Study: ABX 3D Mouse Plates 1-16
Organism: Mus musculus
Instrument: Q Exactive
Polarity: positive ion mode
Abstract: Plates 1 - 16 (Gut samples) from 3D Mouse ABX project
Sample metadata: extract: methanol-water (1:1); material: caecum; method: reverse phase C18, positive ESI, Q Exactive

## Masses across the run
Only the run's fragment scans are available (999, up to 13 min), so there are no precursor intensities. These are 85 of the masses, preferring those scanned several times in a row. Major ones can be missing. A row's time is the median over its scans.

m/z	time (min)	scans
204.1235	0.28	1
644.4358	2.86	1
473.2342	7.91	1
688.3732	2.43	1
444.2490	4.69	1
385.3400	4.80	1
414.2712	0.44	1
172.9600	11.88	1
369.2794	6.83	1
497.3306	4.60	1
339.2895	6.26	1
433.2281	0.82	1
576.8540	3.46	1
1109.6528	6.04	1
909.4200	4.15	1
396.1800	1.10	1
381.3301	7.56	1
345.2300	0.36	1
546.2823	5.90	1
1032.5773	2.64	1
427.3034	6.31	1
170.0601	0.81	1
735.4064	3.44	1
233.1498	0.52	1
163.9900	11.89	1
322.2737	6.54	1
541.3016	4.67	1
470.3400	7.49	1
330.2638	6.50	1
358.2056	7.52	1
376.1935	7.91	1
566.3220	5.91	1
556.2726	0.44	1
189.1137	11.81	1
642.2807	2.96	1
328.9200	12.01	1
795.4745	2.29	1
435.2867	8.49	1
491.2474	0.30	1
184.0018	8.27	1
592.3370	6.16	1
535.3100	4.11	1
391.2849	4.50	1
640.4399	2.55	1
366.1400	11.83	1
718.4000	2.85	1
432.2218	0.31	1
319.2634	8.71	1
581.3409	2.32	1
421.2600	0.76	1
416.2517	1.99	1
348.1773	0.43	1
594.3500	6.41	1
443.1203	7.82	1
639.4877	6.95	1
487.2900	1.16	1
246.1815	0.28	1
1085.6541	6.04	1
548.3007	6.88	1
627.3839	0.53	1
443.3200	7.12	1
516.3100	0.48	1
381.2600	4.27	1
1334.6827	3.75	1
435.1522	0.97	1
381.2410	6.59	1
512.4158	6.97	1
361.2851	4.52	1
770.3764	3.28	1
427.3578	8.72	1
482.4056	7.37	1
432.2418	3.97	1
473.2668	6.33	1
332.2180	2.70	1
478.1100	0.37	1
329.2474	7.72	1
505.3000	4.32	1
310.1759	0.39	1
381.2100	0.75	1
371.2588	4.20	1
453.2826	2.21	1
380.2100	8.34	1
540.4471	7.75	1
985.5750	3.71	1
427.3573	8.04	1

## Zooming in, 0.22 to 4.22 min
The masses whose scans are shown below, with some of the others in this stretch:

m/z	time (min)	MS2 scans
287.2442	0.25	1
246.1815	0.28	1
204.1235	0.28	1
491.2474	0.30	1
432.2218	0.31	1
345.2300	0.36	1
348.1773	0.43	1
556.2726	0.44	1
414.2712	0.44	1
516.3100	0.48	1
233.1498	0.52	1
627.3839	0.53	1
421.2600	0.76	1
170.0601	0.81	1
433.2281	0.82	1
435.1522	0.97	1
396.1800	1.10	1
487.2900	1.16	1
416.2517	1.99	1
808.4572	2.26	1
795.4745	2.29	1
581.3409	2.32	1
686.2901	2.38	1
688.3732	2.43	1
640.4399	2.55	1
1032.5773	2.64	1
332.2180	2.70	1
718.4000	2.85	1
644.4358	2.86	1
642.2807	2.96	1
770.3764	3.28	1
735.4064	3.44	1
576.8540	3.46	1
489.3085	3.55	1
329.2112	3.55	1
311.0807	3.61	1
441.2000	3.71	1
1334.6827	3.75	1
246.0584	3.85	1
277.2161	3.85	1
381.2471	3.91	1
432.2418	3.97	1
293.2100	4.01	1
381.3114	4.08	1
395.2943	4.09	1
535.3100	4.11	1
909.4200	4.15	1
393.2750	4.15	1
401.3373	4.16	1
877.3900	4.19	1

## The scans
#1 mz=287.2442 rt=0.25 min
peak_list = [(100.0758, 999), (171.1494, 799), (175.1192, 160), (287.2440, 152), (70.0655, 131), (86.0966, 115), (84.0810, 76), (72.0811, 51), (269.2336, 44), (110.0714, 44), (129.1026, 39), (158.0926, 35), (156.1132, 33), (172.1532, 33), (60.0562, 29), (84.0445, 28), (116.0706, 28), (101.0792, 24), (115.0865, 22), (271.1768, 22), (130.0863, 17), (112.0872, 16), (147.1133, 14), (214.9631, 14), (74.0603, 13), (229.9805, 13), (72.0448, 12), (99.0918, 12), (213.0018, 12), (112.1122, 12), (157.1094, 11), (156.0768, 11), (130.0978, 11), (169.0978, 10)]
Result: Likely N1,N12-Diacetylspermine, CC(=O)NCCCNCCCCNCCCNC(C)=O (C14H30N4O2, [M+H]+). Confidence 0.72.
Peak formulas, by exact mass: 287.2440 = C14H31N4O2+ (precursor); 269.2336 = C14H29N4O+; 175.1192 = C6H15N4O2+; 171.1494 = C9H19N2O+ from *CCCCNCCCNC(C)=O; 110.0714 = C5H8N3+; 100.0758 = C5H10NO+ from *CCCNC(C)=O; 86.0966 = C5H12N+; 84.0810 = C5H10N+; 72.0811 = C4H10N+; 70.0655 = C4H8N+
Ranked candidates for C14H30N4O2 [M+H]+: N1,N12-Diacetylspermine, CC(=O)NCCCNCCCCNCCCNC(C)=O: 0.72; none of these: 0.28

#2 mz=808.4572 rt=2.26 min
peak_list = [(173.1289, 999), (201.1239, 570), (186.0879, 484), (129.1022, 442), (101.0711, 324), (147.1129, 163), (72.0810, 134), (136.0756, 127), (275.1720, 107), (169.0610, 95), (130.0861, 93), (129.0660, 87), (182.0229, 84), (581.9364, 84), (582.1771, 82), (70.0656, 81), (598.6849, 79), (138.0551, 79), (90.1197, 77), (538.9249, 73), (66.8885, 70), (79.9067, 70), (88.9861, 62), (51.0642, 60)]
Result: C37H62N9O11+; most likely C37H61N9O11 as [M+H]+. No structure assigned. Confidence 0.90.
Peak formulas, by exact mass: 201.1239 = C9H17N2O3+; 186.0879 = C7H12N3O3+; 173.1289 = C8H17N2O2+; 169.0610 = C7H9N2O3+; 147.1129 = C6H15N2O2+; 138.0551 = C7H8NO2+; 136.0756 = C8H10NO+; 130.0861 = C6H12NO2+; 129.1022 = C6H13N2O+; 129.0660 = C5H9N2O2+; 101.0711 = C4H9N2O+; 88.9861 = C2HO4+; 72.0810 = C4H10N+; 70.0656 = C4H8N+

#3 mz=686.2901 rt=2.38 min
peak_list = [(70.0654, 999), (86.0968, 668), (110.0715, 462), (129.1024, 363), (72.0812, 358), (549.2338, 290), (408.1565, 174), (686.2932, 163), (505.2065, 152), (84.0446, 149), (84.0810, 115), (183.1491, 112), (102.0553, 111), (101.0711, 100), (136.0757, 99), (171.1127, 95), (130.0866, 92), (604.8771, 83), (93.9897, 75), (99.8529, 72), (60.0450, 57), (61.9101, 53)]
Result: C33H41N7NaO8+; most likely C33H41N7O8 as [M+Na]+. No structure assigned. Another ion of the same compound would help confirm this. Confidence 0.90.
Peak formulas, by exact mass: 686.2932 = C33H41N7NaO8+ (precursor); 183.1491 = C10H19N2O+; 171.1127 = C8H15N2O2+; 136.0757 = C8H10NO+; 130.0866 = C6H12NO2+; 129.1024 = C6H13N2O+; 110.0715 = C5H8N3+; 102.0553 = C4H8NO2+; 101.0711 = C4H9N2O+; 93.9897 = C2HNNaO2+; 86.0968 = C5H12N+; 84.0810 = C5H10N+; 84.0446 = C4H6NO+; 72.0812 = C4H10N+; 70.0654 = C4H8N+; 60.0450 = C2H6NO+

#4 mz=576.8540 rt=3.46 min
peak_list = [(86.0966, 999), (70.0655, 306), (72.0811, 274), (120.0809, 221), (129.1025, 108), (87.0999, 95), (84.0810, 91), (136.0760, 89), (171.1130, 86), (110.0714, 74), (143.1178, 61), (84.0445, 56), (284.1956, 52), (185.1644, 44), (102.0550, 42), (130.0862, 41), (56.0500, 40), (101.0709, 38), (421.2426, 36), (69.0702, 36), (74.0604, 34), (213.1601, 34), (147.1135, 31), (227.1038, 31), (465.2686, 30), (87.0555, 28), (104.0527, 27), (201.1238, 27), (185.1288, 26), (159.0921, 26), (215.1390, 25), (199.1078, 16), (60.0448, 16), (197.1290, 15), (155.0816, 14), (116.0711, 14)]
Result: By mass alone: 171.1130 C8H15N2O2+, 136.0760 C8H10NO+, 129.1025 C6H13N2O+, 120.0809 C8H10N+, 110.0714 C5H8N3+, 86.0966 C5H12N+, 84.0810 C5H10N+, 84.0445 C4H6NO+, 72.0811 C4H10N+, 70.0655 C4H8N+. Possible markers: 120.0809 (phenylalanine immonium), 86.0966 (leucine or isoleucine immonium), 70.0655 (proline immonium). No formula scored well. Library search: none.

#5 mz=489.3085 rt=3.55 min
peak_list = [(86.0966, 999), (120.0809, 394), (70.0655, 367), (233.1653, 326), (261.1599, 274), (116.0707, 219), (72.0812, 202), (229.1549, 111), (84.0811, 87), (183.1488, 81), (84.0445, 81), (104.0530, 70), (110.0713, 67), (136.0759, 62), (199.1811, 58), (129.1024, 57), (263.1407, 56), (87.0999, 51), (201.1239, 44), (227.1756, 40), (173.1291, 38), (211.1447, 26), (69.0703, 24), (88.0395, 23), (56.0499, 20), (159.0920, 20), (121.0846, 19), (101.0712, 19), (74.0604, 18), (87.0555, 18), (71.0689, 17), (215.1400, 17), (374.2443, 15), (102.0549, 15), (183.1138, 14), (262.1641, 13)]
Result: The ion is C26H41N4O5+. Confidence 1.00.
Peak formulas, by exact mass: 261.1599 = C15H21N2O2+; 233.1653 = C14H21N2O+; 229.1549 = C11H21N2O3+; 227.1756 = C12H23N2O2+; 201.1239 = C9H17N2O3+; 199.1811 = C11H23N2O+; 183.1488 = C10H19N2O+; 136.0759 = C8H10NO+; 129.1024 = C6H13N2O+; 120.0809 = C8H10N+; 116.0707 = C5H10NO2+; 110.0713 = C5H8N3+; 86.0966 = C5H12N+; 84.0811 = C5H10N+; 84.0445 = C4H6NO+; 72.0812 = C4H10N+; 70.0655 = C4H8N+

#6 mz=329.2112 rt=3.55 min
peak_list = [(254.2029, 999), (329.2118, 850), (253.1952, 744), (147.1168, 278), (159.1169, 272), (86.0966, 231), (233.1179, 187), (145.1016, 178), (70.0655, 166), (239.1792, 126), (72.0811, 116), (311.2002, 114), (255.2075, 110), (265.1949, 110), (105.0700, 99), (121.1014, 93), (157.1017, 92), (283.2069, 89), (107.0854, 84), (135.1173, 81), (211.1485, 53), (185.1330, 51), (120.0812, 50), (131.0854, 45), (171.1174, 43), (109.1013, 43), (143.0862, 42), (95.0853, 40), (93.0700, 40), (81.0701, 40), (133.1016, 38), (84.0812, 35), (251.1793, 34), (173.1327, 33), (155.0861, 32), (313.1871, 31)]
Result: Level 4: C21H29O3+.
Peak formulas, by exact mass: 329.2118 = C21H29O3+ (precursor); 311.2002 = C21H27O2+; 283.2069 = C20H27O+; 265.1949 = C20H25+; 254.2029 = C19H26+•; 253.1952 = C19H25+; 239.1792 = C18H23+; 233.1179 = C14H17O3+; 211.1485 = C16H19+; 185.1330 = C14H17+; 171.1174 = C13H15+; 159.1169 = C12H15+; 157.1017 = C12H13+; 147.1168 = C11H15+; 145.1016 = C11H13+; 143.0862 = C11H11+; 135.1173 = C10H15+; 131.0854 = C10H11+; 121.1014 = C9H13+; 109.1013 = C8H13+; 107.0854 = C8H11+; 105.0700 = C8H9+; 95.0853 = C7H11+

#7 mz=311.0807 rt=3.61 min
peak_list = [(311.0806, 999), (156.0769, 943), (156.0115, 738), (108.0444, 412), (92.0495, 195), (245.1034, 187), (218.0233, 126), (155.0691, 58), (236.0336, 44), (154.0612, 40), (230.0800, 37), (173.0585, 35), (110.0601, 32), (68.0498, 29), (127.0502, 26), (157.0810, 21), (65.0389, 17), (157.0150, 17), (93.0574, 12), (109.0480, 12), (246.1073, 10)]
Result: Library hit: Sulfadimethoxine; C12H14N4O4S; [M+H]+; c1(OC)nc(NS(=O)(=O)c2ccc(N)cc2)cc(OC)n1. Could also be Sulfadoxine (COc1ncnc(NS(=O)(=O)c2ccc(N)cc2)c1OC).
Peak formulas, by exact mass: 311.0806 = C12H15N4O4S+ (precursor); 245.1034 = C12H13N4O2+; 218.0233 = C6H8N3O4S+; 156.0769 = C6H10N3O2+; 156.0115 = C6H6NO2S+; 154.0612 = C6H8N3O2+; 127.0502 = C5H7N2O2+; 110.0601 = C6H8NO+; 108.0444 = C6H6NO+; 92.0495 = C6H6N+; 65.0389 = C5H5+

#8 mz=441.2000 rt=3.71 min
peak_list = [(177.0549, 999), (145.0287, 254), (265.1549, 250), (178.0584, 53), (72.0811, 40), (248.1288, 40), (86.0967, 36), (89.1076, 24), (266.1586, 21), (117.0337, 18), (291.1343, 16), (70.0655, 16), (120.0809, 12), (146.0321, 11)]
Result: Putatively Diferuloyl putrescine (C24H28N2O6, [M+H]+): COc1cc(C=CC(=O)NCCCCNC(=O)C=Cc2ccc(O)c(OC)c2)ccc1O.
Peak formulas, by exact mass: 291.1343 = C15H19N2O4+ from *C(=O)NCCCCNC(=O)C=Cc1ccc(O)c(OC)c1; 265.1549 = C14H21N2O3+ from *NCCCCNC(=O)C=Cc1ccc(O)c(OC)c1; 248.1288 = C14H18NO3+ from *CCCCNC(=O)C=Cc1ccc(O)c(OC)c1; 177.0549 = C10H9O3+ feruloyl acylium; 145.0287 = C9H5O2+; 117.0337 = C8H5O+

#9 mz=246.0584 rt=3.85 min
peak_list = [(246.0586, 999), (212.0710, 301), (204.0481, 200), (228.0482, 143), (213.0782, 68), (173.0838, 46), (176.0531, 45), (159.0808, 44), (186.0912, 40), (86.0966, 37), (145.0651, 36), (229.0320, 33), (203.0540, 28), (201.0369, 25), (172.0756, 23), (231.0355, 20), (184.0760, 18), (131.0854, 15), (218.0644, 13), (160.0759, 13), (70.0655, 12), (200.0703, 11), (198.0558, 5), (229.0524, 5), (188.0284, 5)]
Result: C13H12NO2S+; most likely C13H11NO2S as [M+H]+. No structure assigned. Confidence 1.00.
Peak formulas, by exact mass: 246.0586 = C13H12NO2S+ (precursor); 229.0320 = C13H9O2S+; 228.0482 = C13H10NOS+; 218.0644 = C12H12NOS+; 213.0782 = C13H11NO2+•; 212.0710 = C13H10NO2+; 204.0481 = C11H10NOS+; 201.0369 = C12H9OS+; 186.0912 = C12H12NO+; 184.0760 = C12H10NO+; 176.0531 = C10H10NS+; 173.0838 = C11H11NO+•; 172.0756 = C11H10NO+; 160.0759 = C10H10NO+; 159.0808 = C11H11O+; 145.0651 = C10H9O+; 131.0854 = C10H11+

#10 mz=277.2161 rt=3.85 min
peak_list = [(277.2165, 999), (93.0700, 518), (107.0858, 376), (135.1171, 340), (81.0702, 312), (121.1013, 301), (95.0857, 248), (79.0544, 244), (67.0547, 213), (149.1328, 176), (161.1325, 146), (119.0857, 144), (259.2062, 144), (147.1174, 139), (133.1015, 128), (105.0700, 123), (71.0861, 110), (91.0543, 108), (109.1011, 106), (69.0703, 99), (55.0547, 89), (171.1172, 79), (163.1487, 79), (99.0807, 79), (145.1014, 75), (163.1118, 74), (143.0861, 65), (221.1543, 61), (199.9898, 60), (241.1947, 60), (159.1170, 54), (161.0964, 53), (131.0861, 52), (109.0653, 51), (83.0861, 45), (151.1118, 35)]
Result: The ion is C18H29O2+. Confidence 1.00.
Peak formulas, by exact mass: 277.2165 = C18H29O2+ (precursor); 259.2062 = C18H27O+; 241.1947 = C18H25+; 221.1543 = C14H21O2+; 163.1487 = C12H19+; 163.1118 = C11H15O+; 161.1325 = C12H17+; 161.0964 = C11H13O+; 159.1170 = C12H15+; 151.1118 = C10H15O+; 149.1328 = C11H17+; 147.1174 = C11H15+; 145.1014 = C11H13+; 143.0861 = C11H11+; 135.1171 = C10H15+; 133.1015 = C10H13+; 131.0861 = C10H11+; 121.1013 = C9H13+; 119.0857 = C9H11+; 109.1011 = C8H13+; 109.0653 = C7H9O+; 107.0858 = C8H11+; 105.0700 = C8H9+; 99.0807 = C6H11O+; 95.0857 = C7H11+; 93.0700 = C7H9+; 91.0543 = C7H7+; 83.0861 = C6H11+; 81.0702 = C6H9+; 79.0544 = C6H7+; 71.0861 = C5H11+; 69.0703 = C5H9+; 67.0547 = C5H7+; 55.0547 = C4H7+

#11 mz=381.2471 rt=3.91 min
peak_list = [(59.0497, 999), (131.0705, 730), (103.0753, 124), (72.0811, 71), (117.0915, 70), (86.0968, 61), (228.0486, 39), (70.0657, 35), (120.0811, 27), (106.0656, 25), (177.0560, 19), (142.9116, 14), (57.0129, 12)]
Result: C18H37O8+; most likely C18H36O8 as [M+H]+. No structure assigned. Confidence 0.96. Class: Organooxygen compounds.
Peak formulas, by exact mass: 131.0705 = C6H11O3+; 117.0915 = C6H13O2+; 103.0753 = C5H11O2+; 59.0497 = C3H7O+
Ranked candidates for C18H36O8 [M+H]+: CC(O)COC(C)COC(C)COC(C)COC(C)COC(C)C(=O)O (in silico): 0.18; CC(O)COC(C)COC(C)COC(C)C(=O)OC(C)COC(C)CO: 0.05; CC(O)COC(C)COC(C)COC(C)COC(C)COCCC(=O)O: 0.03; none of these: 0.74

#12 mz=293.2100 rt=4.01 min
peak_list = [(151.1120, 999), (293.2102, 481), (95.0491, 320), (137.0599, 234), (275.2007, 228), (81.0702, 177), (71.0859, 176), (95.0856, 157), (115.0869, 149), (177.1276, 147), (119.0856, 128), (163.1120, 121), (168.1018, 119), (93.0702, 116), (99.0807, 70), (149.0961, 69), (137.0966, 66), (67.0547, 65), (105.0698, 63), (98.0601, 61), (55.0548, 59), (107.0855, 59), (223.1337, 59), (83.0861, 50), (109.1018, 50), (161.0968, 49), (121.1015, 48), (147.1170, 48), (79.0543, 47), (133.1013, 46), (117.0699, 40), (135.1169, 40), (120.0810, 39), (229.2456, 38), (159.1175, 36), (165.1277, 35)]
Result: The ion is C18H29O3+. Confidence 1.00.
Peak formulas, by exact mass: 293.2102 = C18H29O3+ (precursor); 275.2007 = C18H27O2+; 223.1337 = C13H19O3+; 177.1276 = C12H17O+; 163.1120 = C11H15O+; 161.0968 = C11H13O+; 151.1120 = C10H15O+; 149.0961 = C10H13O+; 147.1170 = C11H15+; 137.0966 = C9H13O+; 137.0599 = C8H9O2+; 133.1013 = C10H13+; 121.1015 = C9H13+; 119.0856 = C9H11+; 117.0699 = C9H9+; 109.1018 = C8H13+; 107.0855 = C8H11+; 105.0698 = C8H9+; 99.0807 = C6H11O+; 95.0856 = C7H11+; 95.0491 = C6H7O+; 93.0702 = C7H9+; 83.0861 = C6H11+; 81.0702 = C6H9+; 79.0543 = C6H7+; 71.0859 = C5H11+; 67.0547 = C5H7+; 55.0548 = C4H7+

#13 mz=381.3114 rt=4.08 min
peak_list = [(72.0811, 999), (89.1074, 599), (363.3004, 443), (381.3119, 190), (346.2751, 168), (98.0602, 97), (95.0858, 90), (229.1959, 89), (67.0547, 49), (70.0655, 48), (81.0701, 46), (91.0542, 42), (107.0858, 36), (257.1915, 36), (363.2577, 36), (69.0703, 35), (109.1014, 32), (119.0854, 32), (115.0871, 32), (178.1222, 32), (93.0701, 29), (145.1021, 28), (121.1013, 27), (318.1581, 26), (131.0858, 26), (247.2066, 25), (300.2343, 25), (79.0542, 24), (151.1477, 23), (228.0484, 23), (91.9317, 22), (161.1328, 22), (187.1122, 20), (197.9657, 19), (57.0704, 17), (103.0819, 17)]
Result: C22H41N2O3+; most likely C22H40N2O3 as [M+H]+. No structure assigned. Confidence 0.82.
Peak formulas, by exact mass: 381.3119 = C22H41N2O3+ (precursor); 363.3004 = C22H39N2O2+; 346.2751 = C22H36NO2+; 98.0602 = C5H8NO+; 95.0858 = C7H11+; 91.0542 = C7H7+; 89.1074 = C4H13N2+; 81.0701 = C6H9+; 72.0811 = C4H10N+; 70.0655 = C4H8N+; 67.0547 = C5H7+
Ranked candidates for C22H40N2O3 [M+H]+: CCCCCC(O)C=CC1CCC(=O)C1CCCCC(=O)NCCCCN (in silico): 0.11; none of these: 0.89

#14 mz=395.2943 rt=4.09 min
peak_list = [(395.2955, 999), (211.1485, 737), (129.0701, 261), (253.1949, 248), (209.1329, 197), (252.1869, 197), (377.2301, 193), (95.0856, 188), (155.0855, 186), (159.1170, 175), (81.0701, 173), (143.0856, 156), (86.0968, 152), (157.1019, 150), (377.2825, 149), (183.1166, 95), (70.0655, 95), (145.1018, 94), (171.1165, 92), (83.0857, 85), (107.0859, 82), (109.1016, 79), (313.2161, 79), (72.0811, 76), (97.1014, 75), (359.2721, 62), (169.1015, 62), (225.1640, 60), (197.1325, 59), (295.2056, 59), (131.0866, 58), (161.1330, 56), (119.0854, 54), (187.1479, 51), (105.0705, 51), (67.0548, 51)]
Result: Formula only (level 4): ion C27H39O2+; adduct uncertain.
Peak formulas, by exact mass: 395.2955 = C27H39O2+ (precursor); 313.2161 = C21H29O2+; 295.2056 = C21H27O+; 253.1949 = C19H25+; 252.1869 = C19H24+•; 225.1640 = C17H21+; 211.1485 = C16H19+; 209.1329 = C16H17+; 197.1325 = C15H17+; 187.1479 = C14H19+; 183.1166 = C14H15+; 171.1165 = C13H15+; 169.1015 = C13H13+; 161.1330 = C12H17+; 159.1170 = C12H15+; 157.1019 = C12H13+; 155.0855 = C12H11+; 145.1018 = C11H13+; 143.0856 = C11H11+; 131.0866 = C10H11+; 129.0701 = C10H9+; 119.0854 = C9H11+; 109.1016 = C8H13+; 107.0859 = C8H11+; 105.0705 = C8H9+; 97.1014 = C7H13+; 95.0856 = C7H11+; 83.0857 = C6H11+; 81.0701 = C6H9+; 67.0548 = C5H7+

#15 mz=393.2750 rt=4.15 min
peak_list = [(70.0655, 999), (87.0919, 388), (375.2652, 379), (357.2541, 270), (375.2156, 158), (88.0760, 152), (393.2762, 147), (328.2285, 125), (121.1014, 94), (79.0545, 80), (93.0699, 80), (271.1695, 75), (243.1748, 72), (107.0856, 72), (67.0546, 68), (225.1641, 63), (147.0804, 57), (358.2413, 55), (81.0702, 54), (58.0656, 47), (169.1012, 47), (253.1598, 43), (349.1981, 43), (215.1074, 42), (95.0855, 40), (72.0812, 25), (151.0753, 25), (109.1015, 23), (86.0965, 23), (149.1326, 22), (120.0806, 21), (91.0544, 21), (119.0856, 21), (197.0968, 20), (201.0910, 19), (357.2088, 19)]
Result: C22H37N2O4+; most likely C22H36N2O4 as [M+H]+. No structure assigned. Confidence 0.85.
Peak formulas, by exact mass: 393.2762 = C22H37N2O4+ (precursor); 375.2652 = C22H35N2O3+; 357.2541 = C22H33N2O2+; 328.2285 = C21H30NO2+; 243.1748 = C17H23O+; 215.1074 = C14H15O2+; 169.1012 = C13H13+; 147.0804 = C10H11O+; 121.1014 = C9H13+; 107.0856 = C8H11+; 95.0855 = C7H11+; 93.0699 = C7H9+; 88.0760 = C4H10NO+; 87.0919 = C4H11N2+; 81.0702 = C6H9+; 79.0545 = C6H7+; 70.0655 = C4H8N+; 67.0546 = C5H7+; 58.0656 = C3H8N+

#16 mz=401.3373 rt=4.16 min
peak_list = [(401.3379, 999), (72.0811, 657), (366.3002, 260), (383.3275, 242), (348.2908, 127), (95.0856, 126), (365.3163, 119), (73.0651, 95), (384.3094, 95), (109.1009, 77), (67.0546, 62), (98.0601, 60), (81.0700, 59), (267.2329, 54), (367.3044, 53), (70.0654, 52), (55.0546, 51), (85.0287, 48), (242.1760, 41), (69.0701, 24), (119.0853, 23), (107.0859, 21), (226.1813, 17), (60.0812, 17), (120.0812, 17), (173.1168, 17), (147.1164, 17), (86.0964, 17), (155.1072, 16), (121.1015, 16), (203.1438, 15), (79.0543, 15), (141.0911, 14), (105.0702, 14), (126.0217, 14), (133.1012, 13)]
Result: C22H45N2O4+; most likely C22H44N2O4 as [M+H]+. No structure assigned. Confidence 0.96.
Peak formulas, by exact mass: 401.3379 = C22H45N2O4+ (precursor); 383.3275 = C22H43N2O3+; 366.3002 = C22H40NO3+; 365.3163 = C22H41N2O2+; 348.2908 = C22H38NO2+; 267.2329 = C17H31O2+; 242.1760 = C13H24NO3+; 109.1009 = C8H13+; 98.0601 = C5H8NO+; 95.0856 = C7H11+; 85.0287 = C4H5O2+; 81.0700 = C6H9+; 73.0651 = C4H9O+; 72.0811 = C4H10N+; 70.0654 = C4H8N+; 67.0546 = C5H7+; 55.0546 = C4H7+

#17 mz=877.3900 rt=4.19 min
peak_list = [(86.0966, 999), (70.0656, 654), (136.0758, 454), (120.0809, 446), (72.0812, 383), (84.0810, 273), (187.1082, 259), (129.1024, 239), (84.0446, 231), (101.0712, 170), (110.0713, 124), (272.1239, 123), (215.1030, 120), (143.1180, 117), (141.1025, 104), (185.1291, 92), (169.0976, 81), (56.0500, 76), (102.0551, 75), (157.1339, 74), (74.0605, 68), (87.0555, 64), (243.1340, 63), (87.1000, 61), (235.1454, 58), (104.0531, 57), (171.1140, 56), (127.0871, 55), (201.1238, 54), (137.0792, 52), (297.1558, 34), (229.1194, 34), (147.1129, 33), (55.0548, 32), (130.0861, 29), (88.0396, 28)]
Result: By mass alone: 169.0976 C8H13N2O2+, 157.1339 C8H17N2O+, 143.1180 C7H15N2O+, 141.1025 C7H13N2O+, 136.0758 C8H10NO+, 129.1024 C6H13N2O+, 127.0871 C6H11N2O+, 120.0809 C8H10N+, 110.0713 C5H8N3+, 102.0551 C4H8NO2+, 101.0712 C4H9N2O+, 87.0555 C3H7N2O+, 86.0966 C5H12N+, 84.0810 C5H10N+, 84.0446 C4H6NO+, 74.0605 C3H8NO+, 72.0812 C4H10N+, 70.0656 C4H8N+, 56.0500 C3H6N+. Possible markers: 136.0758 (tyrosine immonium), 120.0809 (phenylalanine immonium), 86.0966 (leucine or isoleucine immonium). No formula scored well. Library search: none.

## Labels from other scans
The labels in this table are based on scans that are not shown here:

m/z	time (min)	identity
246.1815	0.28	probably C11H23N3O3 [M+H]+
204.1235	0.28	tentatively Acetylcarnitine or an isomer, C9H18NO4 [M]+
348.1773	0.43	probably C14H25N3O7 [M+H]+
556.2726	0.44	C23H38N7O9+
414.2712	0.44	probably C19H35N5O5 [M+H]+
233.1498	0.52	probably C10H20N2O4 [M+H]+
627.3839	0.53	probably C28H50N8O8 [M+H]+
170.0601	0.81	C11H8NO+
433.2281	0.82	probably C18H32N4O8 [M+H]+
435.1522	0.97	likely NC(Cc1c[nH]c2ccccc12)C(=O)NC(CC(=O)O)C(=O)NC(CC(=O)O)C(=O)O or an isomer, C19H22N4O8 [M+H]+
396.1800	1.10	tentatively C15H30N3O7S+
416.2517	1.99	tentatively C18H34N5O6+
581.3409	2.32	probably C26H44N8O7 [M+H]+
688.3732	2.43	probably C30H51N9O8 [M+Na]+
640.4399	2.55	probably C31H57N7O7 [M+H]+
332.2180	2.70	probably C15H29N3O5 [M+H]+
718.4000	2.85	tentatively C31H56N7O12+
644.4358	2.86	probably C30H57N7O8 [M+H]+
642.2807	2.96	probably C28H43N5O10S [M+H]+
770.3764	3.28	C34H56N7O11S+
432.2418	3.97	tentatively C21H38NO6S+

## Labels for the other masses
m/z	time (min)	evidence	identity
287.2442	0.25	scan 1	likely N1,N12-Diacetylspermine, C14H30N4O2 [M+H]+
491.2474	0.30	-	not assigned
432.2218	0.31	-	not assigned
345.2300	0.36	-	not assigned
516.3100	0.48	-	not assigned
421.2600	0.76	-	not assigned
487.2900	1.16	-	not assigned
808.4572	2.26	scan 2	probably C37H61N9O11 [M+H]+
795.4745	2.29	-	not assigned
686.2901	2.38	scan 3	probably C33H41N7O8 [M+Na]+
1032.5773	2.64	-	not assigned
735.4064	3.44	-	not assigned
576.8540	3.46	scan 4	not assigned
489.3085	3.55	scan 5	C26H41N4O5+
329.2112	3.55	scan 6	C21H29O3+
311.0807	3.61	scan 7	putatively Sulfadimethoxine or an isomer, C12H14N4O4S [M+H]+, often an added standard
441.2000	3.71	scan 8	putatively Diferuloyl putrescine, C24H28N2O6 [M+H]+
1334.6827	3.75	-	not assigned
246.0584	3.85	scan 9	probably C13H11NO2S [M+H]+
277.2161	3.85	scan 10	C18H29O2+
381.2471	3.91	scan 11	probably C18H36O8 [M+H]+
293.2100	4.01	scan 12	C18H29O3+
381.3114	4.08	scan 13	probably C22H40N2O3 [M+H]+
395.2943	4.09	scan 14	C27H39O2+
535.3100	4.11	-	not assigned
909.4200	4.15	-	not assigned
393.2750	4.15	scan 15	probably C22H36N2O4 [M+H]+
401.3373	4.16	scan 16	probably C22H44N2O4 [M+H]+
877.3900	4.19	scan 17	not assigned